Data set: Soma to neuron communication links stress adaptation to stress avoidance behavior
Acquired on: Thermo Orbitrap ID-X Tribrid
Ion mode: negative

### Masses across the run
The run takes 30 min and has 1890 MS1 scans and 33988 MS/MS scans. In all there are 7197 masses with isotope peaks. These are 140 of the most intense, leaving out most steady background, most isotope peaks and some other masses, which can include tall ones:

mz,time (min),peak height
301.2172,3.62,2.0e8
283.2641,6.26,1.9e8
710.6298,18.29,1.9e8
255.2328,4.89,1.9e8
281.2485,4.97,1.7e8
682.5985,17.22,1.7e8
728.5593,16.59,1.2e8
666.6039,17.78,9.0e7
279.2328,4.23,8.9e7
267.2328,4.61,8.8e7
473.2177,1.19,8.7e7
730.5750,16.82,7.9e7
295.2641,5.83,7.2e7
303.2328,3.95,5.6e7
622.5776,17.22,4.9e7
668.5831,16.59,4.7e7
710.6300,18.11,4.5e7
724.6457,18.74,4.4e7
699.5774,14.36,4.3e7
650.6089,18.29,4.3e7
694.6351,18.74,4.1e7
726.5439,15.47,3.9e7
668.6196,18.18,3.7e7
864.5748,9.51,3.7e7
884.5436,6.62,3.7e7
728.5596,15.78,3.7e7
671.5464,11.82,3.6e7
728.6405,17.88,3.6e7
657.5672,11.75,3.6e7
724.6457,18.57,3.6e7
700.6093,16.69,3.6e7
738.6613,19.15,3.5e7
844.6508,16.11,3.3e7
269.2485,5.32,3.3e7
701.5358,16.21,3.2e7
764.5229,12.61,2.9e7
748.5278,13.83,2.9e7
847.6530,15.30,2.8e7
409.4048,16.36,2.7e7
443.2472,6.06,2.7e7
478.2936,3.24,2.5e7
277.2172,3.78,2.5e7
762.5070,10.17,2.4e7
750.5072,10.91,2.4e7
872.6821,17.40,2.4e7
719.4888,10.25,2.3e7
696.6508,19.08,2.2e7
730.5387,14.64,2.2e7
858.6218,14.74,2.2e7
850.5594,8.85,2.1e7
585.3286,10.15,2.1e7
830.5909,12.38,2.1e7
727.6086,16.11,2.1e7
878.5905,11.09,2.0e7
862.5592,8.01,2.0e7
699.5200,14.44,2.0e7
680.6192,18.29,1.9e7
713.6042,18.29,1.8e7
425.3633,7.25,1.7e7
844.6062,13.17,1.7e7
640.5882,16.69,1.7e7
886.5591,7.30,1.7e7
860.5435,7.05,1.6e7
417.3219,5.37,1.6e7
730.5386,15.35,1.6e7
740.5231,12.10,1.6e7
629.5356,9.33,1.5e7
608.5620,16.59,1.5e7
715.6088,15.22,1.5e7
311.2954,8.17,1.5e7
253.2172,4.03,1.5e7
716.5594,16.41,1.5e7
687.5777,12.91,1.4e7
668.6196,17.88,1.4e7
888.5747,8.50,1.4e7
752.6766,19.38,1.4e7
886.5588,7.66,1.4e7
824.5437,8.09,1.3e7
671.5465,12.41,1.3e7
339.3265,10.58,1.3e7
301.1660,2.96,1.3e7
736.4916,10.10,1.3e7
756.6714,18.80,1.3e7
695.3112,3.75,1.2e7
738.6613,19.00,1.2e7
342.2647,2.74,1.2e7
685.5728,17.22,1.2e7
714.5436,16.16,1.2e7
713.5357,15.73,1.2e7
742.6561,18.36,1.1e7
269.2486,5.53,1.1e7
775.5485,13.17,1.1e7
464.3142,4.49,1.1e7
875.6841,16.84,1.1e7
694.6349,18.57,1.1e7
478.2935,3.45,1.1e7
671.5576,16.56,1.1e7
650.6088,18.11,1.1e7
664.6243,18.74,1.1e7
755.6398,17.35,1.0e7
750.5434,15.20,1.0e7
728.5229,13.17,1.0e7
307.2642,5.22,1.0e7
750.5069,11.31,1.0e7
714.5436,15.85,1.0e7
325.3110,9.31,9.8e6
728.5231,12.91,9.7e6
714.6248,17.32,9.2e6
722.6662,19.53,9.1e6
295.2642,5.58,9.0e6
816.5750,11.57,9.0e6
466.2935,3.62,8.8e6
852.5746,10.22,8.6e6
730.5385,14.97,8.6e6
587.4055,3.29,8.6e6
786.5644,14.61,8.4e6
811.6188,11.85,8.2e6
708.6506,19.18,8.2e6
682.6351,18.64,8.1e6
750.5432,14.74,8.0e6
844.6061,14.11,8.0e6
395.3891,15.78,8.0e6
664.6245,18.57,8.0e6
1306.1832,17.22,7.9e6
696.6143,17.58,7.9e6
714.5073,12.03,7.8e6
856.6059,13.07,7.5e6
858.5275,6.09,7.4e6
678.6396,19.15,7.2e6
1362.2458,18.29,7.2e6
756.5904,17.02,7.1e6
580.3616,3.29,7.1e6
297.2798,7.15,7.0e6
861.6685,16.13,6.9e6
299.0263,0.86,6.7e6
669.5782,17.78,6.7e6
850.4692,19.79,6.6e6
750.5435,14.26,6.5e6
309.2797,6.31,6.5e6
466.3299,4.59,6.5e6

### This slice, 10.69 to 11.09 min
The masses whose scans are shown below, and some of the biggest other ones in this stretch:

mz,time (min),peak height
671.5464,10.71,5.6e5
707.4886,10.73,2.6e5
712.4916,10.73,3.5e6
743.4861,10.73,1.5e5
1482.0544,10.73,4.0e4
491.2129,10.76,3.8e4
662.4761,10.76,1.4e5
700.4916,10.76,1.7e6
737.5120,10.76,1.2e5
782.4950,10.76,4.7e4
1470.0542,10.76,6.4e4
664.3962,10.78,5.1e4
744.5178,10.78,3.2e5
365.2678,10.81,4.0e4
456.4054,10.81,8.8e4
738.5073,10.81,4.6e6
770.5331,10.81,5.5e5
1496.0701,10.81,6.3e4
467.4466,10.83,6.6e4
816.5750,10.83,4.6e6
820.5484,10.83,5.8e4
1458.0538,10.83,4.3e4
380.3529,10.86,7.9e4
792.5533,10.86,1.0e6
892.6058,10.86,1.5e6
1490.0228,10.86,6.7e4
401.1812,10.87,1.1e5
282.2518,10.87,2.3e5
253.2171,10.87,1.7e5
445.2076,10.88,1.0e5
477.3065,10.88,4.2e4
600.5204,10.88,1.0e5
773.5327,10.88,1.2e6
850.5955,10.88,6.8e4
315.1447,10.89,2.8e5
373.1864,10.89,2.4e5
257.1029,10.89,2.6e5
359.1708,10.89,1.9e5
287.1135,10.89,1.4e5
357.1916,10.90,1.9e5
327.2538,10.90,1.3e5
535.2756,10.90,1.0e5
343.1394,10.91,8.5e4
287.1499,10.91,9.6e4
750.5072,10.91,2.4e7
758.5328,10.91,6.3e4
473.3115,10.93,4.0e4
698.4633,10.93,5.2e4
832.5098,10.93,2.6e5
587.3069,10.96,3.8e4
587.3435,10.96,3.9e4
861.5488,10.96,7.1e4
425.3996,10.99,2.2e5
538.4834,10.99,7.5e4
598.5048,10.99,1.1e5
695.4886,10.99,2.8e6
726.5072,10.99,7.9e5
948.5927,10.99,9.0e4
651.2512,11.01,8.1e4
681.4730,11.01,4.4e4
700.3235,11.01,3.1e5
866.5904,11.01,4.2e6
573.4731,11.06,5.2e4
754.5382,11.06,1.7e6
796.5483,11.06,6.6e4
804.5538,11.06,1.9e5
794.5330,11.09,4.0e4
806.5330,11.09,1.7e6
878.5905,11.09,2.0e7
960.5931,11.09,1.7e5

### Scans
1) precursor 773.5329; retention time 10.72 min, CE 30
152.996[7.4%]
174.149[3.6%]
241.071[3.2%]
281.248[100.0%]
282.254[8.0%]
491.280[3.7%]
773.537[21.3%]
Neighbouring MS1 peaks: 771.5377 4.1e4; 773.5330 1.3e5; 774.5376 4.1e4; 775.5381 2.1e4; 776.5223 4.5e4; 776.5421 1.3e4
[M-H]- of PG 18:1_18:1, C42H79O10P (rule-based lipid annotation).
Annotated peaks: 773.537 C42H78O10P- (precursor); 281.248 C18H33O2-; 152.996 C3H6O5P-

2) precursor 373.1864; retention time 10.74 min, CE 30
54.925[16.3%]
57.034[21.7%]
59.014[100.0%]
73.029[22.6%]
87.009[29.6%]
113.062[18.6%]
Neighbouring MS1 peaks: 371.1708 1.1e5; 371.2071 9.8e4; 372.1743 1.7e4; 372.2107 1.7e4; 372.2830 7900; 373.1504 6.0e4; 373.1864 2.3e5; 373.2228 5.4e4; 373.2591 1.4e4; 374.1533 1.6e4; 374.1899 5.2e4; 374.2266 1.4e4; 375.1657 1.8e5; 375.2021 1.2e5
The ion is C18H29O8-.
Annotated peaks: 113.062 C6H9O2-; 87.009 C3H3O3-; 73.029 C3H5O2-; 59.014 C2H3O2-; 57.034 C3H5O-

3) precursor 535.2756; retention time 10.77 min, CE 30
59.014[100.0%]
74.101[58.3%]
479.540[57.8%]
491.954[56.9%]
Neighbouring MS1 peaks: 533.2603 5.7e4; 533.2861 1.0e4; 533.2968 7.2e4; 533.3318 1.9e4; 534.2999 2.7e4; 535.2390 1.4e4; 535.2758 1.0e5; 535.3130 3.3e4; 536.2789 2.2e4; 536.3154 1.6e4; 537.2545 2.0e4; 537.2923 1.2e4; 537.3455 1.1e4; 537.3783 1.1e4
Best ion formula, uncertain: C25H43O12-. This ion alone may not settle the call. Some main peaks are unassigned, so the spectrum may be mixed.

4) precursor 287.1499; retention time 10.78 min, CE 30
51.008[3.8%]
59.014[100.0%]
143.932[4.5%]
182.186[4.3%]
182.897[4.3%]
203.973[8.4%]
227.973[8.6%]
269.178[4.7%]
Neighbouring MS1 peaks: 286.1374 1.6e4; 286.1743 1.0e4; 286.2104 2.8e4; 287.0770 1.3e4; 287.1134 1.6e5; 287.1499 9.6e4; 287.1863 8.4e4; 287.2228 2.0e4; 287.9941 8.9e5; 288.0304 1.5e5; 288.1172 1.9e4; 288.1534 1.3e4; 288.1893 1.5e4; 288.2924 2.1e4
Best ion formula, uncertain: C14H23O6-. The spectrum may be mixed.
Annotated peaks: 59.014 C2H3O2-

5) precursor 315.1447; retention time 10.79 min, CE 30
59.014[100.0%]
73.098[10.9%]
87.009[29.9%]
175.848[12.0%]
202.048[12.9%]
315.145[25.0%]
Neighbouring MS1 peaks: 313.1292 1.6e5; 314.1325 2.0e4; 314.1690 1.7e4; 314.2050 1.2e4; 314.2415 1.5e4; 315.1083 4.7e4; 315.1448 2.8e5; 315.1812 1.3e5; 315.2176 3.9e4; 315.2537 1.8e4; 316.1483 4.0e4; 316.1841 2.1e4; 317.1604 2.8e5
Best ion formula, uncertain: C15H23O7-.
Annotated peaks: 315.145 C15H23O7- (precursor); 202.048 C8H10O6-•; 87.009 C3H3O3-; 59.014 C2H3O2-

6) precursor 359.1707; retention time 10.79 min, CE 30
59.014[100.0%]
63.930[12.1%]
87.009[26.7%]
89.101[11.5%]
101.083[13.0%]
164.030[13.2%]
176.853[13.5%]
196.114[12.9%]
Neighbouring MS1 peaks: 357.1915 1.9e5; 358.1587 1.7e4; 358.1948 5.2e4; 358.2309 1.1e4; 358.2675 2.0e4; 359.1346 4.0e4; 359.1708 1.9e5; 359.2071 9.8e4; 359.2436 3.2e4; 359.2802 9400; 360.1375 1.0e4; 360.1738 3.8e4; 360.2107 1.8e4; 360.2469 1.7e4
Best ion formula, uncertain: C17H27O8-.
Annotated peaks: 87.009 C3H3O3-; 59.014 C2H3O2-

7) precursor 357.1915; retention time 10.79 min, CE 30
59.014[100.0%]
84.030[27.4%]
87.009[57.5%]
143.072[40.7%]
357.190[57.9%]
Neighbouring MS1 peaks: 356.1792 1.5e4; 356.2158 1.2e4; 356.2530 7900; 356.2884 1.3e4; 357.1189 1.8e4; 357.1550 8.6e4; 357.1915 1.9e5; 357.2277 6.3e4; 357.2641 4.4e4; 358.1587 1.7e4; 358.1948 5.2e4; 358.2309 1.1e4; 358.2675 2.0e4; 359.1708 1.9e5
Best ion formula, uncertain: C18H29O7-. The spectrum may be mixed.
Annotated peaks: 357.190 C18H29O7- (precursor); 143.072 C7H11O3-; 87.009 C3H3O3-; 59.014 C2H3O2-

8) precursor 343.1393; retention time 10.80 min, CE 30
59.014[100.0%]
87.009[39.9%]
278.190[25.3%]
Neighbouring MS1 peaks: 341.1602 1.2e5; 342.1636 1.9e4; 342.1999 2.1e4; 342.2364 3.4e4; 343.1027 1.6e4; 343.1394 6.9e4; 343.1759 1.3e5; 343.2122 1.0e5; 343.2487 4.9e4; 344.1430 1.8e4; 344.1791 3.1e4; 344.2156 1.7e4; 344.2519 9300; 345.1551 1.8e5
Best ion formula, uncertain: C16H23O8-. The spectrum may be mixed.
Annotated peaks: 87.009 C3H3O3-; 59.014 C2H3O2-

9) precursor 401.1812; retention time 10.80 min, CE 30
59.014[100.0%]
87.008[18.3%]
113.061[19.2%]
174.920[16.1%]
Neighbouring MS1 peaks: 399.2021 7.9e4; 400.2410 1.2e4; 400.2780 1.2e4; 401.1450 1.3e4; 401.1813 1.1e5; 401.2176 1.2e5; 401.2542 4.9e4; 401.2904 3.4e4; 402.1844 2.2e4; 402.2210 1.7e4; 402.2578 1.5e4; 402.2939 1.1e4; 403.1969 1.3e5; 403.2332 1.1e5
The ion is C19H29O9-.
Annotated peaks: 113.061 C6H9O2-; 87.008 C3H3O3-; 59.014 C2H3O2-

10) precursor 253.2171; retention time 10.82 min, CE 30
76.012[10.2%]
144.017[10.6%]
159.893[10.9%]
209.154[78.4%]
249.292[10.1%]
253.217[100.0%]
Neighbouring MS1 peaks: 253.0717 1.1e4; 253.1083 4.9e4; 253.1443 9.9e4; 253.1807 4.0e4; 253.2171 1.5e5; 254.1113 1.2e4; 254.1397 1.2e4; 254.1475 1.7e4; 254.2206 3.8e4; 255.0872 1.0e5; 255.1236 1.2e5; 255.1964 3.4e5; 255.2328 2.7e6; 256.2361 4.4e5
The ion is C16H29O2-. Possibly formed in the source.
Annotated peaks: 253.217 C16H29O2- (precursor); 209.154 C13H21O2- (C3H8 lost)

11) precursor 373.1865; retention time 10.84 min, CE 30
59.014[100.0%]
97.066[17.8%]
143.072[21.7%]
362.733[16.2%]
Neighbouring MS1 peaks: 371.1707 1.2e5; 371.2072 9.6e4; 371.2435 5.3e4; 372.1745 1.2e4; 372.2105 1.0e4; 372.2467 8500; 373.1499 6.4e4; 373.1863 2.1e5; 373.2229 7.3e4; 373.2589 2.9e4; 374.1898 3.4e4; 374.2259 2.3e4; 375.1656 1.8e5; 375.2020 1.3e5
The ion is C18H29O8-.
Annotated peaks: 97.066 C6H9O-; 59.014 C2H3O2-

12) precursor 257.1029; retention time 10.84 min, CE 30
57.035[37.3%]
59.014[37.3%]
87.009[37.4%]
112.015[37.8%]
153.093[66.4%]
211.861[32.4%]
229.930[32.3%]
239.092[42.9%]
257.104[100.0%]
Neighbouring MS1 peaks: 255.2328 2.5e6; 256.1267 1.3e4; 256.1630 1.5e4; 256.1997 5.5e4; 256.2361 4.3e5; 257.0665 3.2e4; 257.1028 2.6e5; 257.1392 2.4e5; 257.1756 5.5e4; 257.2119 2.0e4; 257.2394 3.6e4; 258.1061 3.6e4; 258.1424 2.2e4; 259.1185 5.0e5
Best ion formula, uncertain: C12H17O6-. The spectrum may be mixed.
Annotated peaks: 257.104 C12H17O6- (precursor); 239.092 C12H15O5- (H2O lost); 153.093 C9H13O2- (C3H4O4 lost); 87.009 C3H3O3- (C9H14O3 lost); 59.014 C2H3O2- (C10H14O4 lost); 57.035 C3H5O-

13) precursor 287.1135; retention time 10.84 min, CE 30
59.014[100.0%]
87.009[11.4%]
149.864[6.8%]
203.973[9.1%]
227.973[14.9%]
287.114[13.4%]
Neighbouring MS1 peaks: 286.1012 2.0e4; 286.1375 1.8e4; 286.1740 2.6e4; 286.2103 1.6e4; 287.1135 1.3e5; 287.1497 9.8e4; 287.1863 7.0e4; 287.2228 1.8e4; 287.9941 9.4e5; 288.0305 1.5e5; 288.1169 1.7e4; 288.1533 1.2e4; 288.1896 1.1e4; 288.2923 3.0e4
Best ion formula, uncertain: C13H19O7-. The spectrum may be mixed.
Annotated peaks: 287.114 C13H19O7- (precursor); 87.009 C3H3O3-; 59.014 C2H3O2-

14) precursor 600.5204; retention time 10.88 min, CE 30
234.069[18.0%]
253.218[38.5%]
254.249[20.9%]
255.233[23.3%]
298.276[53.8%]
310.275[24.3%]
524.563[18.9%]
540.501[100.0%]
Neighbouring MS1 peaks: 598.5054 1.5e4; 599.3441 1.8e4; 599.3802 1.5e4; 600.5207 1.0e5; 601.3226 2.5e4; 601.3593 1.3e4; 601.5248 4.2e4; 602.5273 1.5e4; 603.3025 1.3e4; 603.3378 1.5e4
Likely formula C33H67NO4 ([M+CH3COO]-, ion C35H70NO6-). Likely class: Sphingolipids.
Annotated peaks: 540.501 C33H66NO4- (C2H4O2 lost); 310.275 C19H36NO2-; 255.233 C16H31O2-; 254.249 C16H32NO-; 253.218 C16H29O2-

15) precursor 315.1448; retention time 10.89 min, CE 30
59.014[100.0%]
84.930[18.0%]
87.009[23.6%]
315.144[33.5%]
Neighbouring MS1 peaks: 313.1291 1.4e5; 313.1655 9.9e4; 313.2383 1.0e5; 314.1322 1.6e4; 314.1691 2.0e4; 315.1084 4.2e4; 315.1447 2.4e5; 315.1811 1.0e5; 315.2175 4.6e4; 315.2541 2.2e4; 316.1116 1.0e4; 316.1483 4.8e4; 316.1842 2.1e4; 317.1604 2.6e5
The ion is C15H23O7-. This scan alone may not settle the call.
Annotated peaks: 315.144 C15H23O7- (precursor); 87.009 C3H3O3-; 59.014 C2H3O2-

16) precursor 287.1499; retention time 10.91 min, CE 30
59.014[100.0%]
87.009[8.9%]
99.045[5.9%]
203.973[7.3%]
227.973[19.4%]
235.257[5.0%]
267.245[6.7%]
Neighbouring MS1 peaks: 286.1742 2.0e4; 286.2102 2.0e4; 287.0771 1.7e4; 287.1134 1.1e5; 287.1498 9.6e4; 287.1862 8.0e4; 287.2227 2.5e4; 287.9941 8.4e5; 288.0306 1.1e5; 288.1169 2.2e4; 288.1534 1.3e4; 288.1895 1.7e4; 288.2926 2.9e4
Best ion formula, uncertain: C14H23O6-. The spectrum may be mixed.
Annotated peaks: 99.045 C5H7O2- (C9H16O4 lost); 87.009 C3H3O3-; 59.014 C2H3O2-

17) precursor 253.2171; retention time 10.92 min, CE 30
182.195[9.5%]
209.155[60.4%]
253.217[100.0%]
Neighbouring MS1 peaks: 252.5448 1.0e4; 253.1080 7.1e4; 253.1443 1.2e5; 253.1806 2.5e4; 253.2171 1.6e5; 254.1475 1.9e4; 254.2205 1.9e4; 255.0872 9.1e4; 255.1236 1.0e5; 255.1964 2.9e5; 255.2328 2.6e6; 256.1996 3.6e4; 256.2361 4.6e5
Likely formula C16H30O2 ([M-H]-, ion C16H29O2-). This scan alone may not settle the call. The spectrum may be mixed.
Annotated peaks: 253.217 C16H29O2- (precursor); 209.155 C13H21O2- (C3H8 lost)

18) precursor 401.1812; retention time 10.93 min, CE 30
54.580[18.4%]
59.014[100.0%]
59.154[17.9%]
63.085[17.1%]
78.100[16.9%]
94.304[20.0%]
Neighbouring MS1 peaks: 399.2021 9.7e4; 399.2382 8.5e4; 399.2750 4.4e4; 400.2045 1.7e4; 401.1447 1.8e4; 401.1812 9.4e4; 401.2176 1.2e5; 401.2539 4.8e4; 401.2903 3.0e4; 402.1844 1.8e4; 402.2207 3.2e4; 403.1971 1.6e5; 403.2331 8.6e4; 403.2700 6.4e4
Best ion formula, uncertain: C19H29O9-. The spectrum may be mixed.
Annotated peaks: 59.014 C2H3O2-

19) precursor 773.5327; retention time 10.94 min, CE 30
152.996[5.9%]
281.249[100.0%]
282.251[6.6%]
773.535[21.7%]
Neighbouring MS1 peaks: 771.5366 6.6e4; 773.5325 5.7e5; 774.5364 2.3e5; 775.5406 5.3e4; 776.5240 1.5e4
Lipid: PG 18:1_18:1 (C42H79O10P, [M-H]-).
Annotated peaks: 773.535 C42H78O10P- (precursor); 281.249 C18H33O2-; 152.996 C3H6O5P-

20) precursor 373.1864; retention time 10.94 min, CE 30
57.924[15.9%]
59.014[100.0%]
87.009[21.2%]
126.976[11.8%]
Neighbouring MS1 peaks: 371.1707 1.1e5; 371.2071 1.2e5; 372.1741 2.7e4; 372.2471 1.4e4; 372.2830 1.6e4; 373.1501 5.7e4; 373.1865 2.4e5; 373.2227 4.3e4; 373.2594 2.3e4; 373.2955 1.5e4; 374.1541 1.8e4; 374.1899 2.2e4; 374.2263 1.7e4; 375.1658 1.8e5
The ion is C18H29O8-. This scan alone may not settle the call.
Annotated peaks: 87.009 C3H3O3-; 59.014 C2H3O2-

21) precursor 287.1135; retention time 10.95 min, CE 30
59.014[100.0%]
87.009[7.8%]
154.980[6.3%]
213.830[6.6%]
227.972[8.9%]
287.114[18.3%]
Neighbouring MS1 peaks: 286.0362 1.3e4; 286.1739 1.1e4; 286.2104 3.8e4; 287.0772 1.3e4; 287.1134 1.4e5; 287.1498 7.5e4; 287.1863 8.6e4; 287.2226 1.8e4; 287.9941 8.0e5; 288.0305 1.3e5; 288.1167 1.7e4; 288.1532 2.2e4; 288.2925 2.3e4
Best ion formula, uncertain: C13H19O7-. The spectrum may be mixed.
Annotated peaks: 287.114 C13H19O7- (precursor); 87.009 C3H3O3-; 59.014 C2H3O2-

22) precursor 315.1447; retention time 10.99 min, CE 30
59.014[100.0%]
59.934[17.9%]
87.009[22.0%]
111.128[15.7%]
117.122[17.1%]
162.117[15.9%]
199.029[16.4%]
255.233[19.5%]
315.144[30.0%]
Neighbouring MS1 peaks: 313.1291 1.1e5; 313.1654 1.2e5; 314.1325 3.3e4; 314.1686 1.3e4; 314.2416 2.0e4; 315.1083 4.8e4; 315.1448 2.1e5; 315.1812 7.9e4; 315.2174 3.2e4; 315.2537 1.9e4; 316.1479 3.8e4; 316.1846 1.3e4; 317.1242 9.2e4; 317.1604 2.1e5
The ion is C15H23O7-. This scan alone may not settle the call.
Annotated peaks: 315.144 C15H23O7- (precursor); 87.009 C3H3O3-; 59.014 C2H3O2-

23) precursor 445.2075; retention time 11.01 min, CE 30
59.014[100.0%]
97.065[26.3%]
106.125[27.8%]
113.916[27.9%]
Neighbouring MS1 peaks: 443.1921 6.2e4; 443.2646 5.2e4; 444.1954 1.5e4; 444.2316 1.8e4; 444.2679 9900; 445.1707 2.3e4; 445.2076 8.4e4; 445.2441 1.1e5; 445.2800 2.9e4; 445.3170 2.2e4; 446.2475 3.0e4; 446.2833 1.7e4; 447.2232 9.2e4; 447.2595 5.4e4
Best ion formula, uncertain: C21H33O10-. The spectrum may be mixed.
Annotated peaks: 97.065 C6H9O-; 59.014 C2H3O2-

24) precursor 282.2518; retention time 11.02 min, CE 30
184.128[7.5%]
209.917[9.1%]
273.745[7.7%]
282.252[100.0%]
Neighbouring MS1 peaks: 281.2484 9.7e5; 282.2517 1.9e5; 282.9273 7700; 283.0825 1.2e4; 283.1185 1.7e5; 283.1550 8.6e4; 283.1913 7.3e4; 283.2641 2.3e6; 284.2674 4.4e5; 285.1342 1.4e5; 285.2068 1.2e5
Best ion formula, uncertain: C18H33O2-. What was isolated is the M+1 isotope of that ion.

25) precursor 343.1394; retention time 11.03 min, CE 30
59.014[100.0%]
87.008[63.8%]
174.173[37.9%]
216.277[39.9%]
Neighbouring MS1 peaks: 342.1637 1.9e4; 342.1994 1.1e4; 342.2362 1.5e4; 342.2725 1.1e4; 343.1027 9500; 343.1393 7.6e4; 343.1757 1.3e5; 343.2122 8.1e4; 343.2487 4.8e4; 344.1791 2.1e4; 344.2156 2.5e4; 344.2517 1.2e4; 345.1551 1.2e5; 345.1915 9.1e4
Best ion formula, uncertain: C16H23O8-. The spectrum may be mixed.
Annotated peaks: 87.008 C3H3O3-; 59.014 C2H3O2-

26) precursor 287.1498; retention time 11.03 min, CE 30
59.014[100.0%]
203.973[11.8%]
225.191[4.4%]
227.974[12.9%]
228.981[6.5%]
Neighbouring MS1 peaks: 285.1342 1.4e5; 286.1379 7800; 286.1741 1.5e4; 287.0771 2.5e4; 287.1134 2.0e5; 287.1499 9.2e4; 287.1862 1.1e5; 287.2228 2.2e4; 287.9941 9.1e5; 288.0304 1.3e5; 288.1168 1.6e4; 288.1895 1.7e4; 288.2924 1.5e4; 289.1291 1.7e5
Best ion formula, uncertain: C14H23O6-. The spectrum may be mixed.
Annotated peaks: 59.014 C2H3O2-

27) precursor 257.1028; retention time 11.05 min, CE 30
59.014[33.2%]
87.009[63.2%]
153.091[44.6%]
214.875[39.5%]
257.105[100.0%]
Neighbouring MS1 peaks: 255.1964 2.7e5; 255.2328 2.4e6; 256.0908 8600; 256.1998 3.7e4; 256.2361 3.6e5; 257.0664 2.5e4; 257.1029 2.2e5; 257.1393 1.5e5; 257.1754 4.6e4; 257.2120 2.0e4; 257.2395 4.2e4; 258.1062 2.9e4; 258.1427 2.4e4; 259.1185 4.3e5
The ion is C12H17O6-.
Annotated peaks: 257.105 C12H17O6- (precursor); 153.091 C9H13O2- (C3H4O4 lost); 87.009 C3H3O3- (C9H14O3 lost); 59.014 C2H3O2- (C10H14O4 lost)

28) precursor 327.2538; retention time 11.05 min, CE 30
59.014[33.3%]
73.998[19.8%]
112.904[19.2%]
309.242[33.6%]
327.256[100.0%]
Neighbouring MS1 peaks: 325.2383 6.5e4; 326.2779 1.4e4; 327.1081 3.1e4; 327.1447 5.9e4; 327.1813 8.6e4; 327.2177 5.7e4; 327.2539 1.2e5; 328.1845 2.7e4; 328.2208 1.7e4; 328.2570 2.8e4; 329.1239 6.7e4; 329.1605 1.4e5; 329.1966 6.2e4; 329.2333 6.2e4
The ion is C19H35O4-. The spectrum may be mixed.

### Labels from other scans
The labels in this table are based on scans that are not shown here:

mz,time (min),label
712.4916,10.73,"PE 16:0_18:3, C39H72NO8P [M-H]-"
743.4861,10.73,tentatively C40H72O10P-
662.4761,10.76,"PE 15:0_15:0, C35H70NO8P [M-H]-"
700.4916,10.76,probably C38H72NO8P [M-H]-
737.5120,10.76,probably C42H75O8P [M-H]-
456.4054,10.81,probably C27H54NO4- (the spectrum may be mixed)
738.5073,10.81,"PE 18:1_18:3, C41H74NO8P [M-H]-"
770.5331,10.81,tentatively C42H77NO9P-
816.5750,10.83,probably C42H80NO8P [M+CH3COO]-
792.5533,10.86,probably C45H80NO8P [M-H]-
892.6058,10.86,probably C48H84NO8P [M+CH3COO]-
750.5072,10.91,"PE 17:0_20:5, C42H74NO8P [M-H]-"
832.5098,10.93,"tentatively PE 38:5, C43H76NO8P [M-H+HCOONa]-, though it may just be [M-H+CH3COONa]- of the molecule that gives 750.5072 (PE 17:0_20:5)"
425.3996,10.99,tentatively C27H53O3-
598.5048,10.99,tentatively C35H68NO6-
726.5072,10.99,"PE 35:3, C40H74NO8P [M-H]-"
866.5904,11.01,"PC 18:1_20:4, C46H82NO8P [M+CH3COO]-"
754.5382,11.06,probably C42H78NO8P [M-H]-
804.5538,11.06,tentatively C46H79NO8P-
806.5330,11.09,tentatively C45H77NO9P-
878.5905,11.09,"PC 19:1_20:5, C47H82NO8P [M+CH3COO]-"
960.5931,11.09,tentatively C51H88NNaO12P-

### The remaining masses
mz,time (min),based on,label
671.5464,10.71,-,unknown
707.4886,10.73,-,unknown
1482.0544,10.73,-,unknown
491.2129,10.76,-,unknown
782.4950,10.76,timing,probably [M-H+CH3COONa]- of the molecule that gives 700.4916 (C38H72NO8P)
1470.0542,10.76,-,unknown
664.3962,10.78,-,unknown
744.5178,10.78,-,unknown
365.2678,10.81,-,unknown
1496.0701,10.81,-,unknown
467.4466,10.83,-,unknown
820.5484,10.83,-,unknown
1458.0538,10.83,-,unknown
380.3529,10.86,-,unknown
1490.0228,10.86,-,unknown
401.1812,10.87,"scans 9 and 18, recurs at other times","C19H29O9- (perhaps background, or a peak's tail)"
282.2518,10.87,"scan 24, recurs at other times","perhaps an isotope peak of C18H33O2- (perhaps background, or a peak's tail)"
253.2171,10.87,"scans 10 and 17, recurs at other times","probably C16H30O2 [M-H]- (the spectrum may be mixed) (perhaps background, or a peak's tail)"
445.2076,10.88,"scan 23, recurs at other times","tentatively C21H33O10- (the spectrum may be mixed) (perhaps background, or a peak's tail)"
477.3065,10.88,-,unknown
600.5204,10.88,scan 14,probably C33H67NO4 [M+CH3COO]-
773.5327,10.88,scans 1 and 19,"PG 18:1_18:1 or its isomer BMP, C42H79O10P [M-H]-"
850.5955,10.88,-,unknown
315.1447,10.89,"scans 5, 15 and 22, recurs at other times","tentatively C15H23O7- (perhaps background, or a peak's tail)"
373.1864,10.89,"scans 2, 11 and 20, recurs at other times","C18H29O8- (perhaps background, or a peak's tail)"
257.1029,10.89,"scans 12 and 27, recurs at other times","tentatively C12H17O6- (the spectrum may be mixed) (perhaps background, or a peak's tail)"
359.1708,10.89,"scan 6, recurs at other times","tentatively C17H27O8- (perhaps background, or a peak's tail)"
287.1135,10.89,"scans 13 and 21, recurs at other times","tentatively C13H19O7- (the spectrum may be mixed) (perhaps background, or a peak's tail)"
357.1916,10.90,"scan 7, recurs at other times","tentatively C18H29O7- (the spectrum may be mixed) (perhaps background, or a peak's tail)"
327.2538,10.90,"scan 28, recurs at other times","probably C19H35O4- (the spectrum may be mixed) (perhaps background, or a peak's tail)"
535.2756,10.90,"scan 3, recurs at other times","tentatively C25H43O12- (the spectrum may be mixed) (perhaps background, or a peak's tail)"
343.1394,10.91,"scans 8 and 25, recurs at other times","tentatively C16H23O8- (the spectrum may be mixed) (perhaps background, or a peak's tail)"
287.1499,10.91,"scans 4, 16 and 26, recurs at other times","tentatively C14H23O6- (the spectrum may be mixed) (perhaps background, or a peak's tail)"
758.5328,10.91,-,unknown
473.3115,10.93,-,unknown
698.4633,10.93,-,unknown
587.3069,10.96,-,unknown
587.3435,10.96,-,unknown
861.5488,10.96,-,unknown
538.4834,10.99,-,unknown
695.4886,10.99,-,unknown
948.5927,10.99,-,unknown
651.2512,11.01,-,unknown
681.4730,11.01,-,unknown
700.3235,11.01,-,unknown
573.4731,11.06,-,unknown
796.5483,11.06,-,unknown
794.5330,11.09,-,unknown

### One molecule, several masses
- At 10.76 min, 2 masses probably come from one molecule, C38H72NO8P: 700.4916 [M-H]- and 782.4950 [M-H+CH3COONa]-.